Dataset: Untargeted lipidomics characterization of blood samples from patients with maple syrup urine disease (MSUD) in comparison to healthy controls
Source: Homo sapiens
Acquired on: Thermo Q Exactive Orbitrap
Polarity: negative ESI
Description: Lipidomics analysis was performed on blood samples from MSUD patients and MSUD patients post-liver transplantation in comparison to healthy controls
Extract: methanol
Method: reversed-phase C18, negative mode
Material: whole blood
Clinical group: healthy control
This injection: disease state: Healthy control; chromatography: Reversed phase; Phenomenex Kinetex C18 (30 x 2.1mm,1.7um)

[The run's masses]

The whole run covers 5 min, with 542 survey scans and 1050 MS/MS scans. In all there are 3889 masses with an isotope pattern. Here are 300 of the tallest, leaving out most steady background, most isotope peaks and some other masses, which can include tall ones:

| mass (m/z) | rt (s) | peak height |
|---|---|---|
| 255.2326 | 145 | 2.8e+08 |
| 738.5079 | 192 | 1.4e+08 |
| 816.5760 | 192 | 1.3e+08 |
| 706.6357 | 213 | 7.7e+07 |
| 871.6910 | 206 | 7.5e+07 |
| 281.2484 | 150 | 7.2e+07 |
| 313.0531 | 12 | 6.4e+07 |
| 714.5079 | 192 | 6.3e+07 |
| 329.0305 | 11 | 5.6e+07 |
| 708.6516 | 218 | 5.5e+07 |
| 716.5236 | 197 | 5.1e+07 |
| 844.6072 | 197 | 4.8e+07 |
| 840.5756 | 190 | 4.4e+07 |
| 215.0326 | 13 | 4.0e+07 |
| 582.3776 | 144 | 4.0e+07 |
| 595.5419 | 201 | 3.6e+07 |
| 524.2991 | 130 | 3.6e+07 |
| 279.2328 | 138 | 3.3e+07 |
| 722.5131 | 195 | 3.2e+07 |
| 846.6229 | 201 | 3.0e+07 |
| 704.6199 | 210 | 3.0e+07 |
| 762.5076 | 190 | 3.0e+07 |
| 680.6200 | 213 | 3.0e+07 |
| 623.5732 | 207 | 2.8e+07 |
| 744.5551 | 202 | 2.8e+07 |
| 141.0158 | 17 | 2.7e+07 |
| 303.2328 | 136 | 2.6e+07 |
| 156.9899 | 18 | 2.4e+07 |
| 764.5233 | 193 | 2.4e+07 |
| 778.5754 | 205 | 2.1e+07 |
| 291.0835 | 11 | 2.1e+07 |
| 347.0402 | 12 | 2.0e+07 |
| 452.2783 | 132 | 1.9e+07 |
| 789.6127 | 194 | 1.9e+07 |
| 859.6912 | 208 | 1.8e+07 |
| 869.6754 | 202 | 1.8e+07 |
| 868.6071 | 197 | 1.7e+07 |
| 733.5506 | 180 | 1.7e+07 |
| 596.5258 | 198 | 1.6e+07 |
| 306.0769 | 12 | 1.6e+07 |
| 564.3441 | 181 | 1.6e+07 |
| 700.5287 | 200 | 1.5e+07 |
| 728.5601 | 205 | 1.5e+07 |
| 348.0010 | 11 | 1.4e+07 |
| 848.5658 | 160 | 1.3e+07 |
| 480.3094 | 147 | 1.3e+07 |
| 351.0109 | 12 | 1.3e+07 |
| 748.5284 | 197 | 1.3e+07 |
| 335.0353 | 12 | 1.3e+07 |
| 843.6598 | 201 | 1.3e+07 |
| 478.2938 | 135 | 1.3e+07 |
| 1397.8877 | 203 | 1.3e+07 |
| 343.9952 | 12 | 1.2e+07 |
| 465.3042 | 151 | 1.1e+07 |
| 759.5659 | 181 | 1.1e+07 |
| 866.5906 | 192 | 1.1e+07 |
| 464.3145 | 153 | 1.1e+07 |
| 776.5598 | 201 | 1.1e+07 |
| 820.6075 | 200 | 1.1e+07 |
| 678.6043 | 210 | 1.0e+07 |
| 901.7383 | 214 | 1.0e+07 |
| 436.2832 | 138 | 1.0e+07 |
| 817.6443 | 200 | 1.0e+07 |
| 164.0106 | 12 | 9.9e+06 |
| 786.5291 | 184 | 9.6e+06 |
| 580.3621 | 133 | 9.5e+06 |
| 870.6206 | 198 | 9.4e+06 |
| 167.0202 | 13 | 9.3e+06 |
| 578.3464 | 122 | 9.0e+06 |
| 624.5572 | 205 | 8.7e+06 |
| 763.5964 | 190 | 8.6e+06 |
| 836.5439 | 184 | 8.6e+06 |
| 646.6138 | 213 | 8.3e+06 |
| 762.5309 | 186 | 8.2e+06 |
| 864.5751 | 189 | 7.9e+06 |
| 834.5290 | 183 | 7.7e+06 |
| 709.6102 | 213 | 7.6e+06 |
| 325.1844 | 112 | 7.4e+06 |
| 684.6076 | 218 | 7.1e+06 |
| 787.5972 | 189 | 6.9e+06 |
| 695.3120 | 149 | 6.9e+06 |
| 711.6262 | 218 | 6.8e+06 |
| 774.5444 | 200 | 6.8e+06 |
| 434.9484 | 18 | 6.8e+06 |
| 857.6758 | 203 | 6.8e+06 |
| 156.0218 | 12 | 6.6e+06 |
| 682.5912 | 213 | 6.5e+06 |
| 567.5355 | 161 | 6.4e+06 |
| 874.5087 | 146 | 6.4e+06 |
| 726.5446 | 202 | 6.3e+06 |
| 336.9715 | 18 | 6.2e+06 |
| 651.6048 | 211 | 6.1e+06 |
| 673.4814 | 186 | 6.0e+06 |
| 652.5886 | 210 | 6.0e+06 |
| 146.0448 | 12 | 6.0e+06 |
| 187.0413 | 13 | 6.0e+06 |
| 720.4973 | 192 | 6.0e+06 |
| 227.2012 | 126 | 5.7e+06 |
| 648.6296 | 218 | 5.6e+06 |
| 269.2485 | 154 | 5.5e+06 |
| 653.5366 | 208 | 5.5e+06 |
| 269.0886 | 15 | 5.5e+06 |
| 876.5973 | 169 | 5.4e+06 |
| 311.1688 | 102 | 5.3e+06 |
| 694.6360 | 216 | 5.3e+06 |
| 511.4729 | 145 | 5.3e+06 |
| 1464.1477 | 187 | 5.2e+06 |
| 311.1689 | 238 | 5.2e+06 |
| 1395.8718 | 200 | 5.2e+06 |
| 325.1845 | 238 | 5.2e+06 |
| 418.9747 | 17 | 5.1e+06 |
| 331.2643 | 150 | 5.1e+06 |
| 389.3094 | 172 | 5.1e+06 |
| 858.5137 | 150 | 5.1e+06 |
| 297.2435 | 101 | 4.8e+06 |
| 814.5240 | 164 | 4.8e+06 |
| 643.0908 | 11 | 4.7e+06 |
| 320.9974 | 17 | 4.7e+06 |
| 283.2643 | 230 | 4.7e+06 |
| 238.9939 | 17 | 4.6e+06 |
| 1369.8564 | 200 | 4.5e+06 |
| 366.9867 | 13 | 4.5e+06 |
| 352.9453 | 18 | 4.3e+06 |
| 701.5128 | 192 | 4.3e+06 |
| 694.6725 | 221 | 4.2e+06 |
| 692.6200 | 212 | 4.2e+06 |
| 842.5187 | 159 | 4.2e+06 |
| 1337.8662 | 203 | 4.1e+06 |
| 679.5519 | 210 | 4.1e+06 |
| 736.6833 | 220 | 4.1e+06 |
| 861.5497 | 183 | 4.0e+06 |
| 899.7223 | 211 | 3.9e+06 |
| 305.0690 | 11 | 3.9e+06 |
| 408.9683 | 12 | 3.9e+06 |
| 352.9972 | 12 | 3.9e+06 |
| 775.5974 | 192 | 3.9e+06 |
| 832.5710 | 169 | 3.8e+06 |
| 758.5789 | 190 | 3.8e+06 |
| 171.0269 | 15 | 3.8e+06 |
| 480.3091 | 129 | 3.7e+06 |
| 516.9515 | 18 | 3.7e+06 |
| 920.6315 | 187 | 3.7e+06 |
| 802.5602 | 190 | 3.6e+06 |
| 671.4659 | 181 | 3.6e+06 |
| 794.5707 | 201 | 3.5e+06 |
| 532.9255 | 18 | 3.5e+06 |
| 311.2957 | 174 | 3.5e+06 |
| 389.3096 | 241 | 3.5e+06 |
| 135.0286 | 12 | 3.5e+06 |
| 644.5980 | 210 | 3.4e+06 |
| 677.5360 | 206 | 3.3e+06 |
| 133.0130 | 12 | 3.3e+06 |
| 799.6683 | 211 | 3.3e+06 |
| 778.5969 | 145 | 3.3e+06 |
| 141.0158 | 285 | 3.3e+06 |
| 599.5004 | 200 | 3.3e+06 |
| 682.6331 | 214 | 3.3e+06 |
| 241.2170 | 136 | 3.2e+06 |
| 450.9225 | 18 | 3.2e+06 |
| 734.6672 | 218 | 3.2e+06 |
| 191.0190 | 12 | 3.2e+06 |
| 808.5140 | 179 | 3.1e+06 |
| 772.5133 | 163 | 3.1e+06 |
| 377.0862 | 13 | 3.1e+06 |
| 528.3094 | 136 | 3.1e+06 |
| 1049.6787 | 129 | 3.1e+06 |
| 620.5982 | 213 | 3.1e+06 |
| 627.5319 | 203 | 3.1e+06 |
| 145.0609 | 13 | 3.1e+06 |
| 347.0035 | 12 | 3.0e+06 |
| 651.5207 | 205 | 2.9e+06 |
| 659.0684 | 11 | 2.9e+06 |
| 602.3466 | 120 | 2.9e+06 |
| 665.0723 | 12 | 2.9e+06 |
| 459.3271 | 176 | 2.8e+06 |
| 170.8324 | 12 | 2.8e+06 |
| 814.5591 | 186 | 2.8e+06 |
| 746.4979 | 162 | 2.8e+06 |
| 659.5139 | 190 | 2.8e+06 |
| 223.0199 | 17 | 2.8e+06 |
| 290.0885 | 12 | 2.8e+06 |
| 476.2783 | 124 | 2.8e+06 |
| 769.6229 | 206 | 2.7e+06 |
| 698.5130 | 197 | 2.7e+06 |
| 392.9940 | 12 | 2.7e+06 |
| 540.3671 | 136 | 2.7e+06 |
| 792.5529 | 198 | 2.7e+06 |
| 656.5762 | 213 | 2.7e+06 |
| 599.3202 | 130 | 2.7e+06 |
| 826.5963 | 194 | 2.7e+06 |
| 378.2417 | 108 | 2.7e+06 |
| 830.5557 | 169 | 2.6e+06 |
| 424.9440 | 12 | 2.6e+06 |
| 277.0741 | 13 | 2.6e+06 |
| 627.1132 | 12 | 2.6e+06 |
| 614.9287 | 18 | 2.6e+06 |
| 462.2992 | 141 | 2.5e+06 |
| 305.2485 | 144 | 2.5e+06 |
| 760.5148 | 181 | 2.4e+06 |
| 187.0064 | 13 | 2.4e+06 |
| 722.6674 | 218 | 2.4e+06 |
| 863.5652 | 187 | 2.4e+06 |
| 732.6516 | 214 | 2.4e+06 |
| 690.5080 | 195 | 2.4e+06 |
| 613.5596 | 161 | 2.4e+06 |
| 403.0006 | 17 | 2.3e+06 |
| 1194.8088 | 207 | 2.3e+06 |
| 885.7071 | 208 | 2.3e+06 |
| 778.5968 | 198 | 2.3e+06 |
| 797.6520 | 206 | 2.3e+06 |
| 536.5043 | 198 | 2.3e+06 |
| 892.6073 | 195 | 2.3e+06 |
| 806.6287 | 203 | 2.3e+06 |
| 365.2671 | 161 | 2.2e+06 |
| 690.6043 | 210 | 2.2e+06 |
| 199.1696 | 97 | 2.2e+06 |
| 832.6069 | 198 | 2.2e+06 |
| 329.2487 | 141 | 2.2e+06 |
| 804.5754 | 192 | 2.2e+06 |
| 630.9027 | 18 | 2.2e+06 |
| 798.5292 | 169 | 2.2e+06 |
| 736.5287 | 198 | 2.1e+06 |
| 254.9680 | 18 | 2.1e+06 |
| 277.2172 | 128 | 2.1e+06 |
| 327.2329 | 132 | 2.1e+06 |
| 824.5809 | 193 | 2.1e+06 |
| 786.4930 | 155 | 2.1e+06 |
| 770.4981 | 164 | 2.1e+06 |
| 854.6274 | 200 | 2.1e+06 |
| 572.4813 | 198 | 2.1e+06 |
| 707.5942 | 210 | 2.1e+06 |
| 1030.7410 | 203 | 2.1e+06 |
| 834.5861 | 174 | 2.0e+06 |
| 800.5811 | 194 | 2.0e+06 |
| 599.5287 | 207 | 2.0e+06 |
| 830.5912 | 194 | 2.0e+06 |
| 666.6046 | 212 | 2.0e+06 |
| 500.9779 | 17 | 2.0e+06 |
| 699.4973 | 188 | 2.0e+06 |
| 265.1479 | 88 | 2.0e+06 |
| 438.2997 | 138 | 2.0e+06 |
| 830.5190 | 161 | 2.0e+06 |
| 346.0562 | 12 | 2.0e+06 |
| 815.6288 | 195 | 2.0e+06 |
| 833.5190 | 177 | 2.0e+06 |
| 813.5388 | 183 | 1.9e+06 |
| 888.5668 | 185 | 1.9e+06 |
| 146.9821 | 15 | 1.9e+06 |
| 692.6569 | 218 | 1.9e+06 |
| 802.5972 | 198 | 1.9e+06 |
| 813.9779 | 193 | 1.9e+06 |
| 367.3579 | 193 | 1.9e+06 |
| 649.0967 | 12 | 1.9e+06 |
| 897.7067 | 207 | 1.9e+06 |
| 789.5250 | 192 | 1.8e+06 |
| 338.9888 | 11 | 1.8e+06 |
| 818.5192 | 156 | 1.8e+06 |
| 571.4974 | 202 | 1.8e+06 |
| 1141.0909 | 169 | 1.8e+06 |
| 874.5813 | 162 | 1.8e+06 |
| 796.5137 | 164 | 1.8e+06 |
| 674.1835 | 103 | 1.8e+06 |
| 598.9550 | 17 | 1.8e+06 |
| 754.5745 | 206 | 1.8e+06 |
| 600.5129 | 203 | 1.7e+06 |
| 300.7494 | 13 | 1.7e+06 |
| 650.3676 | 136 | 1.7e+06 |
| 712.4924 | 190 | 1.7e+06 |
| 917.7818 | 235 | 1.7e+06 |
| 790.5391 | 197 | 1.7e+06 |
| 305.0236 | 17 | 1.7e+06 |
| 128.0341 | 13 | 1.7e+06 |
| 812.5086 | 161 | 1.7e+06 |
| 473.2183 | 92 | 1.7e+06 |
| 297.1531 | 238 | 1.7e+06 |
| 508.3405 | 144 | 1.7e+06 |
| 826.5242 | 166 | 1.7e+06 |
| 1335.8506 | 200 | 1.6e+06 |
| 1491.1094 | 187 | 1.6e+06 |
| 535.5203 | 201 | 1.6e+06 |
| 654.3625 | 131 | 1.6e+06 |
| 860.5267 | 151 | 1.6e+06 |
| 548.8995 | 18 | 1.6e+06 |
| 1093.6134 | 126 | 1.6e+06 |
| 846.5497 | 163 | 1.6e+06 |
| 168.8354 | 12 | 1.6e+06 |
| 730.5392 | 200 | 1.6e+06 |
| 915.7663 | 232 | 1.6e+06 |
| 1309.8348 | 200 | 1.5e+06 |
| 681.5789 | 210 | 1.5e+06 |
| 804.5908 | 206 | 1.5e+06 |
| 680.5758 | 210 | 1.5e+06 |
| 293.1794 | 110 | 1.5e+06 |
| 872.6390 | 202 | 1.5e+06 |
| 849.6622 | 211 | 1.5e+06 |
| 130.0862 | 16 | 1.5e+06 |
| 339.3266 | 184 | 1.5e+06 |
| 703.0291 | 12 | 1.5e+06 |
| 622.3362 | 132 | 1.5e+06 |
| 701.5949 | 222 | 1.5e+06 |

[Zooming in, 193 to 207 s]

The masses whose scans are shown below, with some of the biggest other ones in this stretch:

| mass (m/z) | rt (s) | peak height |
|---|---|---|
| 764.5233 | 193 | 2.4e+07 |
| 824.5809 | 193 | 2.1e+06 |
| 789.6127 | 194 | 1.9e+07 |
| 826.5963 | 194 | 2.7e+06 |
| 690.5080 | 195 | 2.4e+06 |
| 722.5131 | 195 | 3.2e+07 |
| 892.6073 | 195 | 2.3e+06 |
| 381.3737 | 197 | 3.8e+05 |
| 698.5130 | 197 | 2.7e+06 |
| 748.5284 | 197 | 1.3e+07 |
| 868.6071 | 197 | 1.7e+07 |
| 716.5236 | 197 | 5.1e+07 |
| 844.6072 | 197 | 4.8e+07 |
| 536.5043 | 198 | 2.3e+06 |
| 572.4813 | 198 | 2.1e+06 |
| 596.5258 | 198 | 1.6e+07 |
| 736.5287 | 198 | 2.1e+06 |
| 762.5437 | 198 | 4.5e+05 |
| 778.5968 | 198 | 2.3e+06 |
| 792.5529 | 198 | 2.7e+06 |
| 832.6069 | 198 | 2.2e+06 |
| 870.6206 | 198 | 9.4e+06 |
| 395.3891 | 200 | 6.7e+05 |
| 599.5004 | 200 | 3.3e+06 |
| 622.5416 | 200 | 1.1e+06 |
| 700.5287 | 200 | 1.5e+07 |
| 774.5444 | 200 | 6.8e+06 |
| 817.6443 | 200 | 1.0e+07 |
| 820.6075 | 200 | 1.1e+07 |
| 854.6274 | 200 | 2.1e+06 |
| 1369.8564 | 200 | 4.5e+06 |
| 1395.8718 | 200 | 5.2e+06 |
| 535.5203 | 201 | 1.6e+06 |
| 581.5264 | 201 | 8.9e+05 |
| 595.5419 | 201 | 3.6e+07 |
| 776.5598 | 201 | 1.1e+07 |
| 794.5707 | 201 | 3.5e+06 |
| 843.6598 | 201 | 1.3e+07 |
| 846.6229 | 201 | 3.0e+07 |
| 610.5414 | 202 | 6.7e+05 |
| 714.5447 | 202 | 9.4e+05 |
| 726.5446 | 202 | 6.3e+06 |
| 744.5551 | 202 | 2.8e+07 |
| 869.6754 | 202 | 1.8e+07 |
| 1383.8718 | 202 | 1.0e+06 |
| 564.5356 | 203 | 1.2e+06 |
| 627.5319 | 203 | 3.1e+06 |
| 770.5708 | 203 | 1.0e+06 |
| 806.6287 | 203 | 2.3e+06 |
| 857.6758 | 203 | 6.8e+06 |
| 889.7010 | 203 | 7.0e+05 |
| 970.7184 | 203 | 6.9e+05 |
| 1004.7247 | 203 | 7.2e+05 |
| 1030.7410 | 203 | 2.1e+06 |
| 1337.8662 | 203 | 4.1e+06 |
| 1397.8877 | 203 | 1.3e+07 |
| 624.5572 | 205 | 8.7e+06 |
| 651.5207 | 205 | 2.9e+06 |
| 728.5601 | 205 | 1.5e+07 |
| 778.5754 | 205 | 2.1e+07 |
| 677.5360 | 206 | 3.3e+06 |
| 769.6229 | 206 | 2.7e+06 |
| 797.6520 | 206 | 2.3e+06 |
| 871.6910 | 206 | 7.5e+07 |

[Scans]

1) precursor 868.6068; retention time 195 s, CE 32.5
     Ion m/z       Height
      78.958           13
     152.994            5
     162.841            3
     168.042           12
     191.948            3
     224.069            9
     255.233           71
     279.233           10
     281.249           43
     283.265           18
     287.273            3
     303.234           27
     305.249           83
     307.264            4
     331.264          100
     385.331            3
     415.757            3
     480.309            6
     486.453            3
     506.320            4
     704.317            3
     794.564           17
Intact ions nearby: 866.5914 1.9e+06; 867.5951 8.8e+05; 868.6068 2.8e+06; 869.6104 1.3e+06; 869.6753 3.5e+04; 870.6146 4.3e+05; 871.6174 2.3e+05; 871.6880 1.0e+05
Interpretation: C48H87NO10P-; most likely C46H84NO8P as [M+CH3COO]-. No structure assigned. Class: Glycerophospholipids.
Peak assignments: 168.042 C4H11NO4P-; 224.069 C7H15NO5P-; 255.233 C16H31O2-; 279.233 C18H31O2-; 281.249 C18H33O2-; 305.249 C20H33O2-; 307.264 C20H35O2-; 331.264 C22H35O2-; 480.309 C23H47NO7P-

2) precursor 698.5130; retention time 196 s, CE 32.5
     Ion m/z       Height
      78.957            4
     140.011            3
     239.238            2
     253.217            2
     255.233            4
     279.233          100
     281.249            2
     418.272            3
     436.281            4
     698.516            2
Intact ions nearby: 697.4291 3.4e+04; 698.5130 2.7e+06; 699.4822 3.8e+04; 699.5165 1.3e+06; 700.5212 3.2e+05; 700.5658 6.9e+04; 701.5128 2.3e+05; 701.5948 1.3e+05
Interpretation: C39H73NO7P-; most likely C39H74NO7P as [M-H]-. No structure assigned. Class: Glycerophospholipids.
Peak assignments: 279.233 C18H31O2-; 698.516 C39H73NO7P- precursor

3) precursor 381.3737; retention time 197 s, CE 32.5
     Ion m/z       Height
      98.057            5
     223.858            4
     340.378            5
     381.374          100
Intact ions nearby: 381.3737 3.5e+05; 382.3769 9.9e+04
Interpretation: Best ion formula, uncertain: C25H49O2-.

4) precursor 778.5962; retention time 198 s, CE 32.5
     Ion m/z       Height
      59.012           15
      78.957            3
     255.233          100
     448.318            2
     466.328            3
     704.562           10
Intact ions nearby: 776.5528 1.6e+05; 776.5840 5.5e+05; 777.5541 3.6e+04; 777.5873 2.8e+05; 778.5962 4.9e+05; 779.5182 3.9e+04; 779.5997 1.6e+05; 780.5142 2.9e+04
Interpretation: C42H85NO9P-; most likely C40H82NO7P as [M+CH3COO]-. No structure assigned. Class: Glycerophospholipids.
Peak assignments: 255.233 C16H31O2-

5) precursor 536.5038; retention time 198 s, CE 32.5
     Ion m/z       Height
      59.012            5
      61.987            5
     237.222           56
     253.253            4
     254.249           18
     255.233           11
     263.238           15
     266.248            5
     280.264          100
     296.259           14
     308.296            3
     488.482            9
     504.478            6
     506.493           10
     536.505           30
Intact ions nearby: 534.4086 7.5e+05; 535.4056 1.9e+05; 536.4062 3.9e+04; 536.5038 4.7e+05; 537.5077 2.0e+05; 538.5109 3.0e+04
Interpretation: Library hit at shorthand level: Cer 34:1;O2 | C34H67NO3 | [M-H]-. (ceramide).
Peak assignments: 237.222 C16H29O-; 254.249 C16H32NO-; 255.233 C16H31O2-; 263.238 C18H31O-; 280.264 C18H34NO-; 296.259 C18H34NO2-; 488.482 C33H62NO- (loss of CH4O2); 504.478 C33H62NO2- (loss of CH4O); 506.493 C33H64NO2- (loss of CH2O); 536.505 C34H66NO3- precursor

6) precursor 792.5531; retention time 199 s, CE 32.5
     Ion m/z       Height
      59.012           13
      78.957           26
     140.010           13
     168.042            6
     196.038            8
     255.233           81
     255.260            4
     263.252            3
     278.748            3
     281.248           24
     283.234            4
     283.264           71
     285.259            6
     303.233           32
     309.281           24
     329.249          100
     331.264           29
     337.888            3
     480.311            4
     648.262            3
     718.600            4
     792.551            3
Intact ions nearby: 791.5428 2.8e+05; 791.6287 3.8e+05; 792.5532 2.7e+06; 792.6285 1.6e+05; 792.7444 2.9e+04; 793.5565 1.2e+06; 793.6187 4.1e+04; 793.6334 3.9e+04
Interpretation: Lipid: PE 40:5 (C45H80NO8P, [M-H]-).
Peak assignments: 140.010 C6H4O4-•; 168.042 C4H11NO4P-; 196.038 C5H11NO5P-; 255.233 C16H31O2-; 281.248 C18H33O2-; 283.264 C18H35O2-; 285.259 C21H33-; 303.233 C20H31O2-; 329.249 C22H33O2-; 331.264 C22H35O2-; 792.551 C45H79NO8P- precursor

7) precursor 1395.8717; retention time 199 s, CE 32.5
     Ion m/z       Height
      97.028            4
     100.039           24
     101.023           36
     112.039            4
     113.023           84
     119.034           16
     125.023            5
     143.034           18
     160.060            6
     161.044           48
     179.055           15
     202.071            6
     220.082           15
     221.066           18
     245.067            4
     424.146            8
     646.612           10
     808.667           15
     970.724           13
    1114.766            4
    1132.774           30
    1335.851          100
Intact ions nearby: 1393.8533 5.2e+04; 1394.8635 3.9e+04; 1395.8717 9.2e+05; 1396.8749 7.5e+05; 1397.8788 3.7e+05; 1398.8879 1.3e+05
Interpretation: [M+CH3COO]- of C68H124N2O23; a weak lead is GA1 d18:1/24:1, CCCCCCCCC=CCCCCCCCCCCCCCC(=O)NC(COC1OC(CO)C(OC2OC(CO)C(OC3OC(CO)C(O)C(OC4OC(CO)C(O)C(O)C4O)C3NC(C)=O)C(O)C2O)C(O)C1O)C(O)C=CCCCCCCCCCCCCC or something close to it. This ion alone may not settle the call.
Peak assignments: 160.060 C6H10NO4-; 161.044 C6H9O5-; 179.055 C6H11O6-; 202.071 C8H12NO5-; 220.082 C8H14NO6-; 221.066 C8H13O7-; 1132.774 C60H110NO18-; 1335.851 C68H123N2O23- (loss of C2H4O2)

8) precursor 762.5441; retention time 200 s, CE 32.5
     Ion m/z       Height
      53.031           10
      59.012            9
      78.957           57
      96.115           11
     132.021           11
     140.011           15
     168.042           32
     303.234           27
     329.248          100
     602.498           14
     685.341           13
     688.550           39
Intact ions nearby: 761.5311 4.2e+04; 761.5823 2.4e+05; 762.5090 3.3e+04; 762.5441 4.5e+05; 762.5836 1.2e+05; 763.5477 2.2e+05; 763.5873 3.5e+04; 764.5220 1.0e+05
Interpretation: C44H77NO7P-; most likely C44H78NO7P as [M-H]-. No structure assigned. Class: Glycerophospholipids.
Peak assignments: 140.011 C2H7NO4P-; 168.042 C4H11NO4P-; 329.248 C22H33O2-

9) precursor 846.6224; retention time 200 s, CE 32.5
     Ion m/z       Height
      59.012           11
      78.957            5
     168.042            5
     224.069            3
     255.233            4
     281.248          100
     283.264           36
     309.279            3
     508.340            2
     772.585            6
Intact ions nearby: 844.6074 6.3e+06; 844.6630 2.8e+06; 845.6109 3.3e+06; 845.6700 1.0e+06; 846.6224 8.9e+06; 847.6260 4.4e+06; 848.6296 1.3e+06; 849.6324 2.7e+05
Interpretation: Fragments are those of a phosphatidylcholine. Mass fits PC 18:0_18:1, C44H86NO8P, as [M+CH3COO]-.
Peak assignments: 168.042 C4H11NO4P-; 281.248 C18H33O2-; 283.264 C18H35O2-; 772.585 C43H83NO8P- (loss of C3H6O2)

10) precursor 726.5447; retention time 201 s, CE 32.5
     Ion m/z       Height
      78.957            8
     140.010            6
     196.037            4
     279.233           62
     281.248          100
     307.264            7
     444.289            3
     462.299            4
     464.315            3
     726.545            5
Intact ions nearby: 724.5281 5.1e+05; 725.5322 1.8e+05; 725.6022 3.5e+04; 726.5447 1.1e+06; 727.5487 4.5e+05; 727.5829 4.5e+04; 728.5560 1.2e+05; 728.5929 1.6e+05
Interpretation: C41H77NO7P-; most likely C41H78NO7P as [M-H]-. No structure assigned. Class: Glycerophospholipids.
Peak assignments: 279.233 C18H31O2-; 281.248 C18H33O2-; 307.264 C20H35O2-; 726.545 C41H77NO7P- precursor

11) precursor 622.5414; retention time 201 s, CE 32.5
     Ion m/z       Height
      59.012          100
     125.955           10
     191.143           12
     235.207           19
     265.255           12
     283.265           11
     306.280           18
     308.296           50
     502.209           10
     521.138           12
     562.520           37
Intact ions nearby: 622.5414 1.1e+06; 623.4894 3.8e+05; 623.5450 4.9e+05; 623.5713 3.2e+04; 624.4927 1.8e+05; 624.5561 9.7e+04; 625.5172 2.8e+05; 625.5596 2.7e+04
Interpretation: The ion is C38H72NO5-.
Peak assignments: 191.143 C13H19O-; 235.207 C16H27O-; 306.280 C20H36NO-; 308.296 C20H38NO-; 562.520 C36H68NO3- (loss of C2H4O2)

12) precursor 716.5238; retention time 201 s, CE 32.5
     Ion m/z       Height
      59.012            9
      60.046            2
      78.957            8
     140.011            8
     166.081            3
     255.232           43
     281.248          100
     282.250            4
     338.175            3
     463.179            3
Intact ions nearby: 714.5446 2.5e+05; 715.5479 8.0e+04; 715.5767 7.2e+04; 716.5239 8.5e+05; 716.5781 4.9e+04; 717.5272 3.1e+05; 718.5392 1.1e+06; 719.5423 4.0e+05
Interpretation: [M-H]- of PE 16:0_18:1, C39H76NO8P (rule-based lipid annotation).
Peak assignments: 140.011 C2H7NO4P-; 255.232 C16H31O2-; 281.248 C18H33O2-

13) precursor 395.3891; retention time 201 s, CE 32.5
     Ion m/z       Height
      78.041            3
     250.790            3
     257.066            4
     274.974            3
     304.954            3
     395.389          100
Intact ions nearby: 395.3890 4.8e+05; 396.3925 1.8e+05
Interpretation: Best ion formula, uncertain: C26H51O2-.

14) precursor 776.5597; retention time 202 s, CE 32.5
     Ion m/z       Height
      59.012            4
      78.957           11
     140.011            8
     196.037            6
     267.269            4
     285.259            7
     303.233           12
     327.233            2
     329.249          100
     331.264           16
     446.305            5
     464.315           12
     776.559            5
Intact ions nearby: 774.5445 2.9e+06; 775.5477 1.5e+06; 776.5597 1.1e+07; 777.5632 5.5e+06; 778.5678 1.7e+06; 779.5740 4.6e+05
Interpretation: C45H79NO7P-; most likely C45H80NO7P as [M-H]-. No structure assigned. Class: Glycerophospholipids.
Peak assignments: 196.037 C5H11NO5P-; 267.269 C18H35O-; 303.233 C20H31O2-; 329.249 C22H33O2-; 331.264 C22H35O2-; 464.315 C23H47NO6P-; 776.559 C45H79NO7P- precursor

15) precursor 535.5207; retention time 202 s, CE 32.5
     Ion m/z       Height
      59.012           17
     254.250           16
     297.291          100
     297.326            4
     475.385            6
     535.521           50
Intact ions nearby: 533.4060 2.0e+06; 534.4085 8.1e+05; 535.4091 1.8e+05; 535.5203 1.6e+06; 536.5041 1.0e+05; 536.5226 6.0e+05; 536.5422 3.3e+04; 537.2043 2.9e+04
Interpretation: C34H67N2O2-; most likely C34H68N2O2 as [M-H]-. No structure assigned.
Chance of each structure for C34H68N2O2 [M-H]-: N-[2-(hexadecanoylamino)ethyl]hexadecanamide, CCCCCCCCCCCCCCCC(=O)NCCNC(=O)CCCCCCCCCCCCCCC: 0.45; 2-hexyl-N-[2-(2-hexyldecanoylamino)ethyl]decanamide, CCCCCCCCC(CCCCCC)C(=O)NCCNC(=O)C(CCCCCC)CCCCCCCC: 0.04; not listed: 0.51
Peak assignments: 297.291 C18H37N2O-; 535.521 C34H67N2O2- precursor

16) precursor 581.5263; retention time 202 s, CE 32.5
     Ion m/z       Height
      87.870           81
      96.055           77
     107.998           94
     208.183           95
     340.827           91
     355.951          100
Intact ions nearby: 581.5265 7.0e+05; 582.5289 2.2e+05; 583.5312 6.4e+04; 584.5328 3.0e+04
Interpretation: Appears at about the same time as scan 15, and the two masses fit one molecule, C34H68N2O2, as [M-H]- there and [M+HCOO]- here. That would make the ion C35H69N2O4-.

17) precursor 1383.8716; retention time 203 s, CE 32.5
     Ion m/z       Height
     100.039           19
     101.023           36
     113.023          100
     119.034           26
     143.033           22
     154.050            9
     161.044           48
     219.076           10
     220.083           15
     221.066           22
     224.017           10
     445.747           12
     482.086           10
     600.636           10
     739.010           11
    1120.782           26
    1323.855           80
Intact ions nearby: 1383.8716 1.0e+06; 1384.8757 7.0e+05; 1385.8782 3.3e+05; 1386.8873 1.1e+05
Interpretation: Best ion formula, uncertain: C69H127N2O25-. This spectrum alone may not be enough to confirm it.

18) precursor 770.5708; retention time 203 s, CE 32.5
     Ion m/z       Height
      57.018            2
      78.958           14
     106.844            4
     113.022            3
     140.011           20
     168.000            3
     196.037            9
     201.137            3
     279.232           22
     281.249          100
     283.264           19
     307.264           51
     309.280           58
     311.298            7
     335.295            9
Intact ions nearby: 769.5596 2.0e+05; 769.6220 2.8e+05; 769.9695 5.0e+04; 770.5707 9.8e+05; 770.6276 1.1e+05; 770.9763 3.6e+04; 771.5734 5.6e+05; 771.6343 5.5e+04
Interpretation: Fragments are those of a phosphatidylethanolamine. Mass fits PE 18:1_20:1, C43H82NO8P, as [M-H]-.
Peak assignments: 140.011 C6H4O4-•; 196.037 C5H11NO5P-; 279.232 C18H31O2-; 281.249 C18H33O2-; 283.264 C18H35O2-; 307.264 C20H35O2-; 309.280 C20H37O2-; 335.295 C22H39O2-

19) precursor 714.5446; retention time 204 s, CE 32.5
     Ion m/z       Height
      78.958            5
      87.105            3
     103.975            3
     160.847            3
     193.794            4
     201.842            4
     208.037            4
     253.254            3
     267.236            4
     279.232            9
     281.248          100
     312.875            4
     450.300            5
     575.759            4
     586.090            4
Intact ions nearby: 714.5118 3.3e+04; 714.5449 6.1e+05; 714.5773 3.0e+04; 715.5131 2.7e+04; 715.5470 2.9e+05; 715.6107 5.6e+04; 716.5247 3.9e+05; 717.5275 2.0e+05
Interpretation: C40H77NO7P-; most likely C40H78NO7P as [M-H]-. No structure assigned. Class: Glycerophospholipids.
Peak assignments: 208.037 C6H11NO5P-; 279.232 C18H31O2-; 281.248 C18H33O2-

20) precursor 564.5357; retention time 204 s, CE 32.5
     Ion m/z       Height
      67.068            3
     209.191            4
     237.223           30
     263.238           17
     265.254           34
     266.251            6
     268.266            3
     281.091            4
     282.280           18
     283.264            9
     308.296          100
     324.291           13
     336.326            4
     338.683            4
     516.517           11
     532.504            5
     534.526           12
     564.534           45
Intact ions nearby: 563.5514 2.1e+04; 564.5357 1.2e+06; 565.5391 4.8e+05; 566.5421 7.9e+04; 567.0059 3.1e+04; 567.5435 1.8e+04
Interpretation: Lipid Cer 36:1;O2 (C36H71NO3, [M-H]-), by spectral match. Belongs to ceramide.
Peak assignments: 237.223 C16H29O-; 263.238 C18H31O-; 265.254 C18H33O-; 282.280 C18H36NO-; 283.264 C18H35O2-; 308.296 C20H38NO-; 324.291 C20H38NO2-; 534.526 C35H68NO2- (loss of CH2O); 564.534 C36H70NO3- precursor

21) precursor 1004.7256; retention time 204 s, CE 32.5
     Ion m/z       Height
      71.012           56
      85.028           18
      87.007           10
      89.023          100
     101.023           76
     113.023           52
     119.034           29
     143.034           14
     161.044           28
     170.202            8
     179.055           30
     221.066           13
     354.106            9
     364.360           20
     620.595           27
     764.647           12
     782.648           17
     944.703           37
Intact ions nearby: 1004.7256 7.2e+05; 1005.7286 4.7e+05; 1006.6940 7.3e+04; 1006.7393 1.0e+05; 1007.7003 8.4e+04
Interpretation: Best ion formula, uncertain: C54H102NO15-. A better scan would help confirm this. Much of the strong signal is not assigned to this ion.

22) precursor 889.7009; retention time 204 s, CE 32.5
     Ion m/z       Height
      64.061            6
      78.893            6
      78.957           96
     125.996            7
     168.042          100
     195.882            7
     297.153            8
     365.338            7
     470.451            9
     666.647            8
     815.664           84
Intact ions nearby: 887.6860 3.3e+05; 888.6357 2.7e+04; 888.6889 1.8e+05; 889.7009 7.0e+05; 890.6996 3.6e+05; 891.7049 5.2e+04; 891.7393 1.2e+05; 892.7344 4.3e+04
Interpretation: [M+CH3COO]- of SM 42:1;O3, C47H95N2O7P.
Peak assignments: 125.996 CH5NO4P-; 168.042 C4H11NO4P-; 815.664 C46H92N2O7P- (loss of C3H6O2)

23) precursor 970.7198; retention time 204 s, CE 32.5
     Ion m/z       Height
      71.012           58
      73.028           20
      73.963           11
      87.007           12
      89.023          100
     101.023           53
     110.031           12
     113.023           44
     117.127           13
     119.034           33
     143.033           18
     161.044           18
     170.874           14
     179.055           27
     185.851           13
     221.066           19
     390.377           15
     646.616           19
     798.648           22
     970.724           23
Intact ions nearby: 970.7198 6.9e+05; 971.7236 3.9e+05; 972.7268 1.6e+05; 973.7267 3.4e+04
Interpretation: The ion is C54H100NO13-. A better scan would help confirm this. Much of the strong signal is not assigned to this ion.

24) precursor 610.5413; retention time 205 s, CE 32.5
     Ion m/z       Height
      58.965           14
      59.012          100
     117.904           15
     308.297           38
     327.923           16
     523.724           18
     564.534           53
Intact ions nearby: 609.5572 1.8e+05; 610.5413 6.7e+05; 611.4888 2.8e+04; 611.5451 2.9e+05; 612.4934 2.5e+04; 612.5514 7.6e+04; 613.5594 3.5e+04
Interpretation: Comes out with scan 20, and the two masses fit one molecule, C36H71NO3, as [M-H]- there and [M+HCOO]- here. That would make the ion C37H72NO5-.

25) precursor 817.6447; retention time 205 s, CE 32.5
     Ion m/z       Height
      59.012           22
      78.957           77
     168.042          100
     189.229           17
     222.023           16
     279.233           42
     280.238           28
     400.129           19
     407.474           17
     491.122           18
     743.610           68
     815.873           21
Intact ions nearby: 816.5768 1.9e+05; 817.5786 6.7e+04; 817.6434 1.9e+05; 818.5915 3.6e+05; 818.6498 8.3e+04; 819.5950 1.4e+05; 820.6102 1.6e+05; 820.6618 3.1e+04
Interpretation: Best ion formula, uncertain: C45H90N2O8P-. This ion alone may not settle the call.

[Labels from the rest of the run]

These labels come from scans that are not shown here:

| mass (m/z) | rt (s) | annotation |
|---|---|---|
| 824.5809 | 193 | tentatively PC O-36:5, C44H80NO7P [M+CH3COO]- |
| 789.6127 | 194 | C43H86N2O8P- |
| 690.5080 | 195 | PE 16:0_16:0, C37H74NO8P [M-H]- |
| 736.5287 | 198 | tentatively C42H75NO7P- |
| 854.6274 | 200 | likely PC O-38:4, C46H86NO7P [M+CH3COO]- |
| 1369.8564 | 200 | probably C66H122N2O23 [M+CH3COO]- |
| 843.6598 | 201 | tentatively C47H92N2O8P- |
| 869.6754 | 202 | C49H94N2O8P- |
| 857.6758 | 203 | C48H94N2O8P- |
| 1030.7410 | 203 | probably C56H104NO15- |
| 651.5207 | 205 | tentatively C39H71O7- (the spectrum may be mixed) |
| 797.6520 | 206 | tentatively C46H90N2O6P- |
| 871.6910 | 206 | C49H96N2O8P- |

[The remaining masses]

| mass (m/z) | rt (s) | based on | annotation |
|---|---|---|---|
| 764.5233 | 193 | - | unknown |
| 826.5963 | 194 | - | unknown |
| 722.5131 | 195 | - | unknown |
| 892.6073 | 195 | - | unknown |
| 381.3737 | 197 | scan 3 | tentatively C25H49O2- |
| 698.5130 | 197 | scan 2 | probably C39H74NO7P [M-H]- |
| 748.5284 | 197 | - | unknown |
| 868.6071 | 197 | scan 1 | probably C46H84NO8P [M+CH3COO]- |
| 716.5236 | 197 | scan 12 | PE 16:0_18:1, C39H76NO8P [M-H]- |
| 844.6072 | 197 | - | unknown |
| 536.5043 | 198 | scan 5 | putatively Cer 34:1;O2, C34H67NO3 [M-H]- |
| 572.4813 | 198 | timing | probably [M+Cl]- of the molecule that gives 536.5043 (putatively Cer 34:1;O2) |
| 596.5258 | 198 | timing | probably [M+CH3COO]- of the molecule that gives 536.5043 (putatively Cer 34:1;O2) |
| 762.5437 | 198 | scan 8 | probably C44H78NO7P [M-H]- |
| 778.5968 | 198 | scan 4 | probably C40H82NO7P [M+CH3COO]- |
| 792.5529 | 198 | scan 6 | PE 40:5, C45H80NO8P [M-H]- |
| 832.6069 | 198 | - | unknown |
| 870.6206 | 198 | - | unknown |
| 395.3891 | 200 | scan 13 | tentatively C26H51O2- |
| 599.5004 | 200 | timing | probably [M+NO3]- of the molecule that gives 536.5043 (putatively Cer 34:1;O2) |
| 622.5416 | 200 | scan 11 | C38H72NO5- |
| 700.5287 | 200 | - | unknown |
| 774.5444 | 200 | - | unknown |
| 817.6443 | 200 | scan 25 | tentatively C45H90N2O8P- |
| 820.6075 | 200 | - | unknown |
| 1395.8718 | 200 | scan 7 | tentatively GA1 d18:1/24:1 or an isomer, C68H124N2O23 [M+CH3COO]- |
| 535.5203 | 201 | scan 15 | probably C34H68N2O2 [M-H]- |
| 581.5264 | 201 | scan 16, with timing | probably [M+HCOO]- of the molecule that gives 535.5203 (C34H68N2O2) |
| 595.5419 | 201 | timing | probably [M+CH3COO]- of the molecule that gives 535.5203 (C34H68N2O2) |
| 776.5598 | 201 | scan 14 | probably C45H80NO7P [M-H]- |
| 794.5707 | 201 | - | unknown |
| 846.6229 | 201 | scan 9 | PC 18:0_18:1, C44H86NO8P [M+CH3COO]- |
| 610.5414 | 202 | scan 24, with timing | probably [M+HCOO]- of the molecule that gives 564.5356 (putatively Cer 36:1;O2) |
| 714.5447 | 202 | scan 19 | probably C40H78NO7P [M-H]- |
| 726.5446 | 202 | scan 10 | probably C41H78NO7P [M-H]- |
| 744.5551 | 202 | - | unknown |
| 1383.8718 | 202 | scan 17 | tentatively C69H127N2O25-, which with 1337.8662 and 1397.8877 fits [M+HCOO]- of C68H126N2O23 |
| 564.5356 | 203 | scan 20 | putatively Cer 36:1;O2, C36H71NO3 [M-H]- |
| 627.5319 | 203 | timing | probably [M+NO3]- of the molecule that gives 564.5356 (putatively Cer 36:1;O2) |
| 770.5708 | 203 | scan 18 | PE 18:1_20:1, C43H82NO8P [M-H]- |
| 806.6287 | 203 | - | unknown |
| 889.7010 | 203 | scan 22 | SM 42:1;O3, C47H95N2O7P [M+CH3COO]- |
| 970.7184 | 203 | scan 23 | probably C54H100NO13- (the spectrum may be mixed) |
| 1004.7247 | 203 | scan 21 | tentatively C54H102NO15- (the spectrum may be mixed) |
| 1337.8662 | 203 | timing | probably [M-H]- of the molecule that gives 1383.8718 (tentatively C68H126N2O23) |
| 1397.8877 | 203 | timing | probably [M+CH3COO]- of the molecule that gives 1383.8718 (tentatively C68H126N2O23) |
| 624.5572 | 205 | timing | probably [M+CH3COO]- of the molecule that gives 564.5356 (putatively Cer 36:1;O2) |
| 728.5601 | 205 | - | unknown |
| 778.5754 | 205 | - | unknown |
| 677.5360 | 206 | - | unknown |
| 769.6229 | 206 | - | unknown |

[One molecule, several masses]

- At 198 s, 4 masses probably come from one molecule, putatively Cer 34:1;O2 (C34H67NO3): 536.5043 [M-H]-, 596.5258 [M+CH3COO]-, 572.4813 [M+Cl]- and 599.5004 [M+NO3]-.
- At 201 s, 3 masses probably come from one molecule, C34H68N2O2: 535.5203 [M-H]-, 581.5264 [M+HCOO]- and 595.5419 [M+CH3COO]-.
- At 202 s, 3 masses probably come from one molecule, C68H126N2O23: 1383.8718 [M+HCOO]-, 1337.8662 [M-H]- and 1397.8877 [M+CH3COO]-.
- At 203 s, 4 masses probably come from one molecule, putatively Cer 36:1;O2 (C36H71NO3): 564.5356 [M-H]-, 610.5414 [M+HCOO]-, 624.5572 [M+CH3COO]- and 627.5319 [M+NO3]-.